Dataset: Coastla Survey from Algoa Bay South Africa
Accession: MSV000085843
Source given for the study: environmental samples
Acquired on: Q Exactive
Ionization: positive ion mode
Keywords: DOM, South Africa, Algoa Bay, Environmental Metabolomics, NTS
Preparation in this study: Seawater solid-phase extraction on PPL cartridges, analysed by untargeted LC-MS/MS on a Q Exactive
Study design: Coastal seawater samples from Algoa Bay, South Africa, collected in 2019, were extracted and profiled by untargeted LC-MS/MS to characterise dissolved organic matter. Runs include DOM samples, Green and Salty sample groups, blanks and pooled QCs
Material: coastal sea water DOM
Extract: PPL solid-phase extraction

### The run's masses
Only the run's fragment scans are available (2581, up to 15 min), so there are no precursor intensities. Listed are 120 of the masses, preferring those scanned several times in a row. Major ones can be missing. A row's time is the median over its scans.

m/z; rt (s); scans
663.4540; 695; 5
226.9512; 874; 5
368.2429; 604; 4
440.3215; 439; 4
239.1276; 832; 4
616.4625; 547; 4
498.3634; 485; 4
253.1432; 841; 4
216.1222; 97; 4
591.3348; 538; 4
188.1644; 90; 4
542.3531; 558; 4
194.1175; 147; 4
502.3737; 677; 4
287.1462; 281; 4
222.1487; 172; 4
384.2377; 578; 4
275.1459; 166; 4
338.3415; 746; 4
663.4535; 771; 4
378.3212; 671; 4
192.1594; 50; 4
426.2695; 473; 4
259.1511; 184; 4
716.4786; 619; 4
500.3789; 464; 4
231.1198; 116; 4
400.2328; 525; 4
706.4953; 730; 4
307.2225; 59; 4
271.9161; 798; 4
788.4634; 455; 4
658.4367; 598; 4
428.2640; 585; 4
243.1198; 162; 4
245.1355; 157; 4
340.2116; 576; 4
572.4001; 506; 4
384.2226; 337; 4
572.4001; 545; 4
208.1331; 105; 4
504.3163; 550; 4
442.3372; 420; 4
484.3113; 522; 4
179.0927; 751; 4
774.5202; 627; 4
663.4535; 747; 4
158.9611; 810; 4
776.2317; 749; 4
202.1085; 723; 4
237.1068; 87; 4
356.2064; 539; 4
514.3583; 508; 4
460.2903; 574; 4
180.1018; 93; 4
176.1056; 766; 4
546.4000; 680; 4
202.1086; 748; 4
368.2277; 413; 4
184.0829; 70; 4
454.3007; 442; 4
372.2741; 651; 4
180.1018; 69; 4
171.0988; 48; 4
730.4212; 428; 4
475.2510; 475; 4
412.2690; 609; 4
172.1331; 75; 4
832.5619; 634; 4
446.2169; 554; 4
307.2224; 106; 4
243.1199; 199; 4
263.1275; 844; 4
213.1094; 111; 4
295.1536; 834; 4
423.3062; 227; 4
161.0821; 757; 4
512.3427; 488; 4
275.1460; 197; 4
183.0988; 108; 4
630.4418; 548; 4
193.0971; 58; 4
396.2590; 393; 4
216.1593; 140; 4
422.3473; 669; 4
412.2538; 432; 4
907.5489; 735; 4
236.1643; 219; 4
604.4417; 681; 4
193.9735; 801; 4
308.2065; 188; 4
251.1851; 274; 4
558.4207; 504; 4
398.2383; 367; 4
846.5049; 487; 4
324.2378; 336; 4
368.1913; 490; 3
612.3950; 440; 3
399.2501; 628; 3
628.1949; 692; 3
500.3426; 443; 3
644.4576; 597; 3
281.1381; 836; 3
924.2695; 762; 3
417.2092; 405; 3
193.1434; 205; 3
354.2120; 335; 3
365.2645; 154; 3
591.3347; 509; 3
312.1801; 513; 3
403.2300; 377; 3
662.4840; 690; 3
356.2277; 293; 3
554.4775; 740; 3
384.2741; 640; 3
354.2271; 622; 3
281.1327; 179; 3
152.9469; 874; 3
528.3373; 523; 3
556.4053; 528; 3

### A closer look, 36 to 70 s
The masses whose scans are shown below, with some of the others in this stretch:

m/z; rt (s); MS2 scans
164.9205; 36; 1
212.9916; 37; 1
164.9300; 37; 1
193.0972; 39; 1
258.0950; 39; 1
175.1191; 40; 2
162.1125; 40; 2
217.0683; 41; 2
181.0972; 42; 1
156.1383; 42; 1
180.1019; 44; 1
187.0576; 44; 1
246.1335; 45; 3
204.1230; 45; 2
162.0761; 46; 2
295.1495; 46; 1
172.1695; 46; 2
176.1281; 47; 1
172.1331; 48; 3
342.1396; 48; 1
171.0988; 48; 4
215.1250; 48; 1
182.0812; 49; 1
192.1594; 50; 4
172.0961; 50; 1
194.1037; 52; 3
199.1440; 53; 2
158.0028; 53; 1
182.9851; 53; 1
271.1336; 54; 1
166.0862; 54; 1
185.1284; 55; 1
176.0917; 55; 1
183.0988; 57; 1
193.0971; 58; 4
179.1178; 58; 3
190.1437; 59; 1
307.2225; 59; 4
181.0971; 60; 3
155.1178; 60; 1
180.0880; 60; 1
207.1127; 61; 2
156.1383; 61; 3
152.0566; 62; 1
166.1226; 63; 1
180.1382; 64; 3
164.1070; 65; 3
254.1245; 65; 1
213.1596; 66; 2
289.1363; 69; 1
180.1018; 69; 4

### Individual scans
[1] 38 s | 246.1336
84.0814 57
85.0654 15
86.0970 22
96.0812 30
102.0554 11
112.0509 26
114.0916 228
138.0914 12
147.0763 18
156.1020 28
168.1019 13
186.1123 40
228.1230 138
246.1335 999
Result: Likely formula C11H19NO5 ([M+H]+, ion C11H20NO5+).
Peak assignments: 84.0814: C5H10N+ (loss of C6H10O5) | 85.0654: C5H9O+ (loss of C6H11NO4) | 86.0970: C5H12N+ (loss of C6H8O5) | 96.0812: C6H10N+ (loss of C5H10O5) | 102.0554: C4H8NO2+ (loss of C7H12O3) | 114.0916: C6H12NO+ (loss of C5H8O4) | 138.0914: C8H12NO+ (loss of C3H8O4) | 156.1020: C8H14NO2+ (loss of C3H6O3) | 168.1019: C9H14NO2+ (loss of C2H6O3) | 186.1123: C9H16NO3+ (loss of C2H4O2) | 228.1230: C11H18NO4+ (loss of H2O) | 246.1335: C11H20NO5+ (precursor)
Chance of each structure for C11H19NO5 [M+H]+: CC(=O)CC(C)NC(C(=O)O)C(C)OC(C)=O, p=27% | none of these, p=73%

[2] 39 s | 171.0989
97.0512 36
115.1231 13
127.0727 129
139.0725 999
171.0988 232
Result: Likely 2-N-(methoxymethyl)-1,3,5-triazine-2,4,6-triamine, COCNc1nc(N)nc(N)n1 (C5H10N6O, [M+H]+). Class: Triazines.
Chance of each structure for C5H10N6O [M+H]+: 2-N-(methoxymethyl)-1,3,5-triazine-2,4,6-triamine, COCNc1nc(N)nc(N)n1, p=72% | none of these, p=28%

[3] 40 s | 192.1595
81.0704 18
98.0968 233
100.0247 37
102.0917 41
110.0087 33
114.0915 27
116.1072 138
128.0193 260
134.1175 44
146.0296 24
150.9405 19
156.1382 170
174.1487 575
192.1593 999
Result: Likely Triisopropanolamine, CC(O)CN(CC(C)O)CC(C)O (C9H21NO3, [M+H]+). Class: Organonitrogen compounds.
Peak assignments: 98.0968: C6H12N+ | 102.0917: C5H12NO+ (loss of C4H10O2) | 114.0915: C6H12NO+ | 116.1072: C6H14NO+ (loss of C3H8O2) | 134.1175: C6H16NO2+ (loss of C3H6O) | 156.1382: C9H18NO+ (loss of 2 H2O) | 174.1487: C9H20NO2+ (loss of H2O) | 192.1593: C9H22NO3+ (precursor)
Chance of each structure for C9H21NO3 [M+H]+: Triisopropanolamine, CC(O)CN(CC(C)O)CC(C)O, p=72% | none of these, p=28%

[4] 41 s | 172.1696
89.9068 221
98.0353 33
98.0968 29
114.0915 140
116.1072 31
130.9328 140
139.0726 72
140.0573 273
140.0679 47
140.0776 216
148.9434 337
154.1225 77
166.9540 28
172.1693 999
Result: Tentative composition C10H22NO+. A better scan would help confirm this.

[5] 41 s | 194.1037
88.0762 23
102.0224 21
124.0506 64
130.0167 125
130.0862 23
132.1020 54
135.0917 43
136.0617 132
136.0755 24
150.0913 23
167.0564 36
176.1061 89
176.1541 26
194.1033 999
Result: Tentative composition C8H12N5O+. A better scan would help confirm this.

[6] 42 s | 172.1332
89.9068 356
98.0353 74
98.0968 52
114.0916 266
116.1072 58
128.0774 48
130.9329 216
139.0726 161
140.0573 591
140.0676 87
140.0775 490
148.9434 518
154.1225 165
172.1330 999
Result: Likely formula C9H17NO2 ([M+H]+, ion C9H18NO2+).

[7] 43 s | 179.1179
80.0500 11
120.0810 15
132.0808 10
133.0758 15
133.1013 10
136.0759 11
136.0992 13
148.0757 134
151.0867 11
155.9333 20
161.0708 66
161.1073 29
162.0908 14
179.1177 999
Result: Composition C10H15N2O+; not identified further.
Peak assignments: 80.0500: C5H6N+ (loss of C5H9NO) | 120.0810: C8H10N+ (loss of C2H5NO) | 132.0808: C9H10N+ (loss of CH5NO) | 133.0758: C8H9N2+ (loss of C2H6O) | 136.0759: C8H10NO+ (loss of C2H5N) | 148.0757: C9H10NO+ (loss of CH5N) | 151.0867: C8H11N2O+ (loss of C2H4) | 161.1073: C10H13N2+ (loss of H2O) | 162.0908: C10H12NO+ (loss of NH3) | 179.1177: C10H15N2O+ (precursor)

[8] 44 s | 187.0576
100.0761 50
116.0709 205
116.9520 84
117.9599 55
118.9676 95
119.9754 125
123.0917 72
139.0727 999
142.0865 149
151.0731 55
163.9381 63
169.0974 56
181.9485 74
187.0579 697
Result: Tentative composition C6H12NaO5+. The call may need more than this one scan.

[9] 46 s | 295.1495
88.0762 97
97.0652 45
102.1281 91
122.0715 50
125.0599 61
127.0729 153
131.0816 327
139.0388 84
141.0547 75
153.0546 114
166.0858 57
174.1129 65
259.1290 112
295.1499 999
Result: Tentative composition C11H23N2O7+. The call may need more than this one scan.
Peak assignments: 88.0762: C4H10NO+ | 97.0652: C6H9O+ (loss of C5H14N2O6) | 102.1281: C6H16N+ (loss of C5H7NO7) | 125.0599: C7H9O2+ | 131.0816: C5H11N2O2+ (loss of C6H12O5) | 139.0388: C7H7O3+ | 141.0547: C7H9O3+ | 153.0546: C8H9O3+ | 166.0858: C9H12NO2+ | 174.1129: C8H16NO3+ (loss of C3H7NO4) | 259.1290: C11H19N2O5+ (loss of 2 H2O) | 295.1499: C11H23N2O7+ (precursor)

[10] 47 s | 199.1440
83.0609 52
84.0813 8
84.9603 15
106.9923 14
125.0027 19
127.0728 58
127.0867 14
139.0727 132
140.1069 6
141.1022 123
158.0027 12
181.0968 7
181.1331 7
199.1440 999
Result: Tentative composition C10H19N2O2+. This ion alone may not settle the call.

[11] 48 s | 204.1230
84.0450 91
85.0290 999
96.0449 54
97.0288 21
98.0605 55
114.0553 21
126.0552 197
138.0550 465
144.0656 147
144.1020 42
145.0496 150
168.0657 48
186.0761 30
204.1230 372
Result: [M]+ of C9H18NO4; a weak lead is Acetylcarnitine, CC(=O)OC(CC(=O)O)C[N+](C)(C)C or something close to it. Class: Fatty Acyls.
Peak assignments: 84.0450: C4H6NO+ (loss of C5H12O3) | 85.0290: C4H5O2+ (loss of C5H13NO2) | 96.0449: C5H6NO+ | 98.0605: C5H8NO+ (loss of C4H10O3) | 126.0552: C6H8NO2+ | 138.0550: C7H8NO2+ | 144.0656: C6H10NO3+ (loss of C3H8O) | 144.1020: C7H14NO2+ (loss of C2H4O2) | 145.0496: C6H9O4+ (loss of C3H9N) | 204.1230: C9H18NO4+ (precursor)

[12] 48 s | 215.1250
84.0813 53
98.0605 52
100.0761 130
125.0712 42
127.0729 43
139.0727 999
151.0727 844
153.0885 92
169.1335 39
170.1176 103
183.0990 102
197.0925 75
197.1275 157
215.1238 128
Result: Likely formula C7H14N6O2 ([M+H]+, ion C7H15N6O2+).
Peak assignments: 183.0990: C6H11N6O+ (loss of CH4O) | 215.1238: C7H15N6O2+ (precursor)

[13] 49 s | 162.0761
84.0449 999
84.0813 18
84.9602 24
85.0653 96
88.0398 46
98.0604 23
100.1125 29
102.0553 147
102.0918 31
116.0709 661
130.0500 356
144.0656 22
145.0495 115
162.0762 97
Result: Likely formula C6H11NO4 ([M+H]+, ion C6H12NO4+).
Peak assignments: 84.0449: C4H6NO+ (loss of C2H6O3) | 85.0653: C5H9O+ (loss of CH3NO3) | 88.0398: C3H6NO2+ (loss of C3H6O2) | 102.0553: C4H8NO2+ (loss of C2H4O2) | 116.0709: C5H10NO2+ (loss of CH2O2) | 130.0500: C5H8NO3+ (loss of CH4O) | 145.0495: C6H9O4+ (loss of NH3) | 162.0762: C6H12NO4+ (precursor)

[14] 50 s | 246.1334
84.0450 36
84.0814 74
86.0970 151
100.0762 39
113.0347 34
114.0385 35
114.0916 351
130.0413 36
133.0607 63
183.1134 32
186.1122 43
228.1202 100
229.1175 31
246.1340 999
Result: Likely formula C11H19NO5 ([M+H]+, ion C11H20NO5+).
Peak assignments: 84.0450: C4H6NO+ (loss of C7H14O4) | 84.0814: C5H10N+ (loss of C6H10O5) | 86.0970: C5H12N+ (loss of C6H8O5) | 100.0762: C5H10NO+ (loss of C6H10O4) | 114.0916: C6H12NO+ (loss of C5H8O4) | 130.0413: C9H6O+• | 186.1122: C9H16NO3+ (loss of C2H4O2) | 246.1340: C11H20NO5+ (precursor)

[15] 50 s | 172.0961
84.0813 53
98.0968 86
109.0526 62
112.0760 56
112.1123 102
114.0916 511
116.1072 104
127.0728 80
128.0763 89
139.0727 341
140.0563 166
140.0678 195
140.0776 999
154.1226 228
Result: Small ions: 116.1072 C6H14NO+, 114.0916 C6H12NO+, 112.1123 C7H14N+, 112.0760 C6H10NO+, 98.0968 C6H12N+.

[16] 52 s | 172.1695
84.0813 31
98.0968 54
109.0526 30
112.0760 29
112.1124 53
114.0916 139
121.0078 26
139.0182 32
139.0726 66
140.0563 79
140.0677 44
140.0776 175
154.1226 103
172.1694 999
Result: Likely formula C10H21NO ([M+H]+, ion C10H22NO+).

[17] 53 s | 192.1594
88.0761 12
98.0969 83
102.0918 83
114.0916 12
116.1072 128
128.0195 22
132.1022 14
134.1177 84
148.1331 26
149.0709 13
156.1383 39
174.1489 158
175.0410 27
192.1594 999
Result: Likely formula C9H21NO3 ([M+H]+, ion C9H22NO3+).
Peak assignments: 88.0761: C4H10NO+ (loss of C5H12O2) | 98.0969: C6H12N+ | 102.0918: C5H12NO+ (loss of C4H10O2) | 114.0916: C6H12NO+ | 116.1072: C6H14NO+ (loss of C3H8O2) | 132.1022: C6H14NO2+ (loss of C3H8O) | 134.1177: C6H16NO2+ (loss of C3H6O) | 148.1331: C7H18NO2+ (loss of C2H4O) | 156.1383: C9H18NO+ (loss of 2 H2O) | 174.1489: C9H20NO2+ (loss of H2O) | 192.1594: C9H22NO3+ (precursor)

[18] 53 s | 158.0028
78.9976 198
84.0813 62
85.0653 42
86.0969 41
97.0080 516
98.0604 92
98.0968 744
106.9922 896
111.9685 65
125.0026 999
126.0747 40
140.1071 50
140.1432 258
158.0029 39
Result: Unassigned.

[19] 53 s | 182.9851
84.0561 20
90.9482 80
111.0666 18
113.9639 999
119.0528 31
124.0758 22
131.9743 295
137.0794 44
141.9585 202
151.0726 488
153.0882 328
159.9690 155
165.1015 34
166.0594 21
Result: Reads as iron adduct ion (FeC5H7N2O2+). A better scan would help confirm this.

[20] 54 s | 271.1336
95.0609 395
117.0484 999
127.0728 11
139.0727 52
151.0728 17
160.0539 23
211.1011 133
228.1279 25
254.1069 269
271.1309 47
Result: Likely CN=C(NCCSCc1nc[nH]c1C)NC(N)=O (C10H18N6OS, [M+H]+). Class: Azoles.
Peak assignments: 95.0609: C5H7N2+ (loss of C5H12N4OS) | 117.0484: C4H9N2S+ (loss of C6H10N4O) | 211.1011: C9H15N4S+ (loss of CH4N2O) | 254.1069: C10H16N5OS+ (loss of NH3) | 271.1309: C10H19N6OS+ (precursor)
Chance of each structure for C10H18N6OS [M+H]+: CN=C(NCCSCc1nc[nH]c1C)NC(N)=O, p=70% | none of these, p=30%

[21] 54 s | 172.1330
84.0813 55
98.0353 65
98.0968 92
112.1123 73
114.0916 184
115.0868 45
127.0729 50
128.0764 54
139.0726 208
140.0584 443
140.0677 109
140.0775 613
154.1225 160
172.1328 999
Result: Likely formula C9H17NO2 ([M+H]+, ion C9H18NO2+).

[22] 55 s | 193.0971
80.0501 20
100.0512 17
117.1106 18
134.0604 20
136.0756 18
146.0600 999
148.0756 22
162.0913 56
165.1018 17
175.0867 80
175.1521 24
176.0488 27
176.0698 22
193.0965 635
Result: [M+H]+ of C10H12N2O2; best candidate, uncertain: 3-[2-(hydroxyamino)ethyl]-1H-indol-5-ol, ONCCc1c[nH]c2ccc(O)cc12.
Peak assignments: 146.0600: C9H8NO+ (loss of CH5NO) | 175.0867: C10H11N2O+ (loss of H2O) | 193.0965: C10H13N2O2+ (precursor)
Chance of each structure for C10H12N2O2 [M+H]+: 3-[2-(hydroxyamino)ethyl]-1H-indol-5-ol, ONCCc1c[nH]c2ccc(O)cc12, p=61% | O=c1cccc2n1CC1CC2CNO1 (in silico), p=3% | none of these, p=36%

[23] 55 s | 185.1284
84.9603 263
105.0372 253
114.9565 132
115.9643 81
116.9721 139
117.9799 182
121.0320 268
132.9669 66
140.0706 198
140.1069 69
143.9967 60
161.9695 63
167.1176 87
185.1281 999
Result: Tentative composition C9H17N2O2+.

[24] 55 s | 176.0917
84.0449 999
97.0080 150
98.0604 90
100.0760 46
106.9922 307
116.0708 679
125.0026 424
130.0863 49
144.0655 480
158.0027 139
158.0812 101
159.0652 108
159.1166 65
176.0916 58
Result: Likely formula C7H13NO4 ([M+H]+, ion C7H14NO4+). Class: Carboxylic acids and derivatives.
Peak assignments: 84.0449: C4H6NO+ (loss of C3H8O3) | 98.0604: C5H8NO+ (loss of C2H6O3) | 100.0760: C5H10NO+ (loss of C2H4O3) | 116.0708: C5H10NO2+ (loss of C2H4O2) | 130.0863: C6H12NO2+ (loss of CH2O2) | 144.0655: C6H10NO3+ (loss of CH4O) | 158.0812: C7H12NO3+ (loss of H2O) | 159.0652: C7H11O4+ (loss of NH3) | 176.0916: C7H14NO4+ (precursor)
Chance of each structure for C7H13NO4 [M+H]+: dimethyl 2-aminopentanedioate, COC(=O)CCC(N)C(=O)OC, p=43% | Poly(gamma-ethyl L-glutamate), CCOC(=O)CCC(N)C(=O)O, p=4% | none of these, p=53%

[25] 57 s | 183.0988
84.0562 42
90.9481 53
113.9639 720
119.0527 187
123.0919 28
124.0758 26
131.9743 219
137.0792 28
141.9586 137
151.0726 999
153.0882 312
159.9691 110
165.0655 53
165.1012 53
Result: Tentative composition C6H11N6O+. This ion alone may not settle the call.

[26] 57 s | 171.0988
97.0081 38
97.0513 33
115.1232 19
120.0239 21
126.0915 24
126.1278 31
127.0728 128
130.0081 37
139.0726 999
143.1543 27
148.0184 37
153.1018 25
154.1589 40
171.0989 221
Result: [M+H]+ of C5H10N6O; best candidate, uncertain: 2-N-(methoxymethyl)-1,3,5-triazine-2,4,6-triamine, COCNc1nc(N)nc(N)n1. Class: Triazines. A better scan would help confirm this.
Chance of each structure for C5H10N6O [M+H]+: 2-N-(methoxymethyl)-1,3,5-triazine-2,4,6-triamine, COCNc1nc(N)nc(N)n1, p=68% | none of these, p=32%

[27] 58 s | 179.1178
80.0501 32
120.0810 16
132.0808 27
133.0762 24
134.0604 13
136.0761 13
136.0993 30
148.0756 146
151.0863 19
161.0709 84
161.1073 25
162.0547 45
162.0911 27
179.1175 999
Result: Composition C10H15N2O+; not identified further.
Peak assignments: 80.0501: C5H6N+ (loss of C5H9NO) | 120.0810: C8H10N+ (loss of C2H5NO) | 132.0808: C9H10N+ (loss of CH5NO) | 133.0762: C8H9N2+ (loss of C2H6O) | 134.0604: C8H8NO+ (loss of C2H7N) | 136.0761: C8H10NO+ (loss of C2H5N) | 136.0993: C8H12N2+• | 148.0756: C9H10NO+ (loss of CH5N) | 151.0863: C8H11N2O+ (loss of C2H4) | 161.1073: C10H13N2+ (loss of H2O) | 162.0911: C10H12NO+ (loss of NH3) | 179.1175: C10H15N2O+ (precursor)

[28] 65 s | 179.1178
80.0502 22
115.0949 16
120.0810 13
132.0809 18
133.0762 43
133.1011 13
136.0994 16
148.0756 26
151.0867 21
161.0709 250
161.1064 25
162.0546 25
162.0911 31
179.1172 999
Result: Composition C10H15N2O+; not identified further.

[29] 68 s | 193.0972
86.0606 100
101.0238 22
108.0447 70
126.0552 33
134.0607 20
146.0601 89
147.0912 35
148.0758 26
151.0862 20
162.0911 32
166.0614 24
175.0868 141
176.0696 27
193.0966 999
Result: Composition C10H13N2O2+; not identified further.
Peak assignments: 86.0606: C4H8NO+ (loss of C6H5NO) | 108.0447: C6H6NO+ (loss of C4H7NO) | 126.0552: C6H8NO2+ (loss of C4H5N) | 134.0607: C8H8NO+ (loss of C2H5NO) | 146.0601: C9H8NO+ (loss of CH5NO) | 147.0912: C9H11N2+ (loss of CH2O2) | 148.0758: C9H10NO+ (loss of CH3NO) | 151.0862: C8H11N2O+ (loss of C2H2O) | 175.0868: C10H11N2O+ (loss of H2O) | 193.0966: C10H13N2O2+ (precursor)

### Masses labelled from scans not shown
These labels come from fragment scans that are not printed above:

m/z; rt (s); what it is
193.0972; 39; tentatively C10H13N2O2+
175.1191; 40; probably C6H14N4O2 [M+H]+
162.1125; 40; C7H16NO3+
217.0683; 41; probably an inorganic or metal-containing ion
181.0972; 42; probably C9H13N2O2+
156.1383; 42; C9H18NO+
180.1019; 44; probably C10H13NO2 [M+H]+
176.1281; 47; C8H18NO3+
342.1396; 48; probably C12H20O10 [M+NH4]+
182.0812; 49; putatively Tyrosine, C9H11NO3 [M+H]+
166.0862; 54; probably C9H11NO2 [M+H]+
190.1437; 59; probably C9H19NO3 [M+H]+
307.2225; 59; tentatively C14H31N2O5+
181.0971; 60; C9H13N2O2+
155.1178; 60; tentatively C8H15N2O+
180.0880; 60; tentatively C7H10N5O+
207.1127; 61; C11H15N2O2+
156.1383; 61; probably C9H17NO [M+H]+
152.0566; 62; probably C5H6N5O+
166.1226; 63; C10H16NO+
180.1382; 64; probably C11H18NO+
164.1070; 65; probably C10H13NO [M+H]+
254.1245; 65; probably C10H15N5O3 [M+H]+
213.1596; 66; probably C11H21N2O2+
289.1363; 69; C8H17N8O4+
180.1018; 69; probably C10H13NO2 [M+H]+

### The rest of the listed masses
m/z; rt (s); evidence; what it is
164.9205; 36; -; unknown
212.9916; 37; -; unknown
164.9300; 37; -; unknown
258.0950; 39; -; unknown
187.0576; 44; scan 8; tentatively C6H12NaO5+
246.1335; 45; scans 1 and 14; probably C11H19NO5 [M+H]+
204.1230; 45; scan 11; tentatively Acetylcarnitine or an isomer, C9H18NO4 [M]+
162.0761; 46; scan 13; probably C6H11NO4 [M+H]+
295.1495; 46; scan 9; tentatively C11H23N2O7+
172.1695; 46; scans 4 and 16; probably C10H21NO [M+H]+
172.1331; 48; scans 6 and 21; probably C9H17NO2 [M+H]+
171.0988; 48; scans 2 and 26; likely 2-N-(methoxymethyl)-1,3,5-triazine-2,4,6-triamine, C5H10N6O [M+H]+
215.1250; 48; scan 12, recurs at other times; probably C7H14N6O2 [M+H]+ (perhaps background, or a peak's tail)
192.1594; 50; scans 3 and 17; likely Triisopropanolamine, C9H21NO3 [M+H]+, usually a lab contaminant
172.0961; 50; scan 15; unknown
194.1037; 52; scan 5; tentatively C8H12N5O+
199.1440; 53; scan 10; tentatively C10H19N2O2+
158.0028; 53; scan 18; unknown
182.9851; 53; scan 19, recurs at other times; probably an iron adduct ion (perhaps background, or a peak's tail)
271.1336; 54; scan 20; likely CN=C(NCCSCc1nc[nH]c1C)NC(N)=O, C10H18N6OS [M+H]+
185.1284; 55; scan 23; tentatively C9H17N2O2+
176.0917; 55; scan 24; probably C7H13NO4 [M+H]+
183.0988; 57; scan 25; tentatively C6H11N6O+
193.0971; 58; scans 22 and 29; tentatively 3-[2-(hydroxyamino)ethyl]-1H-indol-5-ol, C10H12N2O2 [M+H]+
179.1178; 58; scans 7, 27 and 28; C10H15N2O+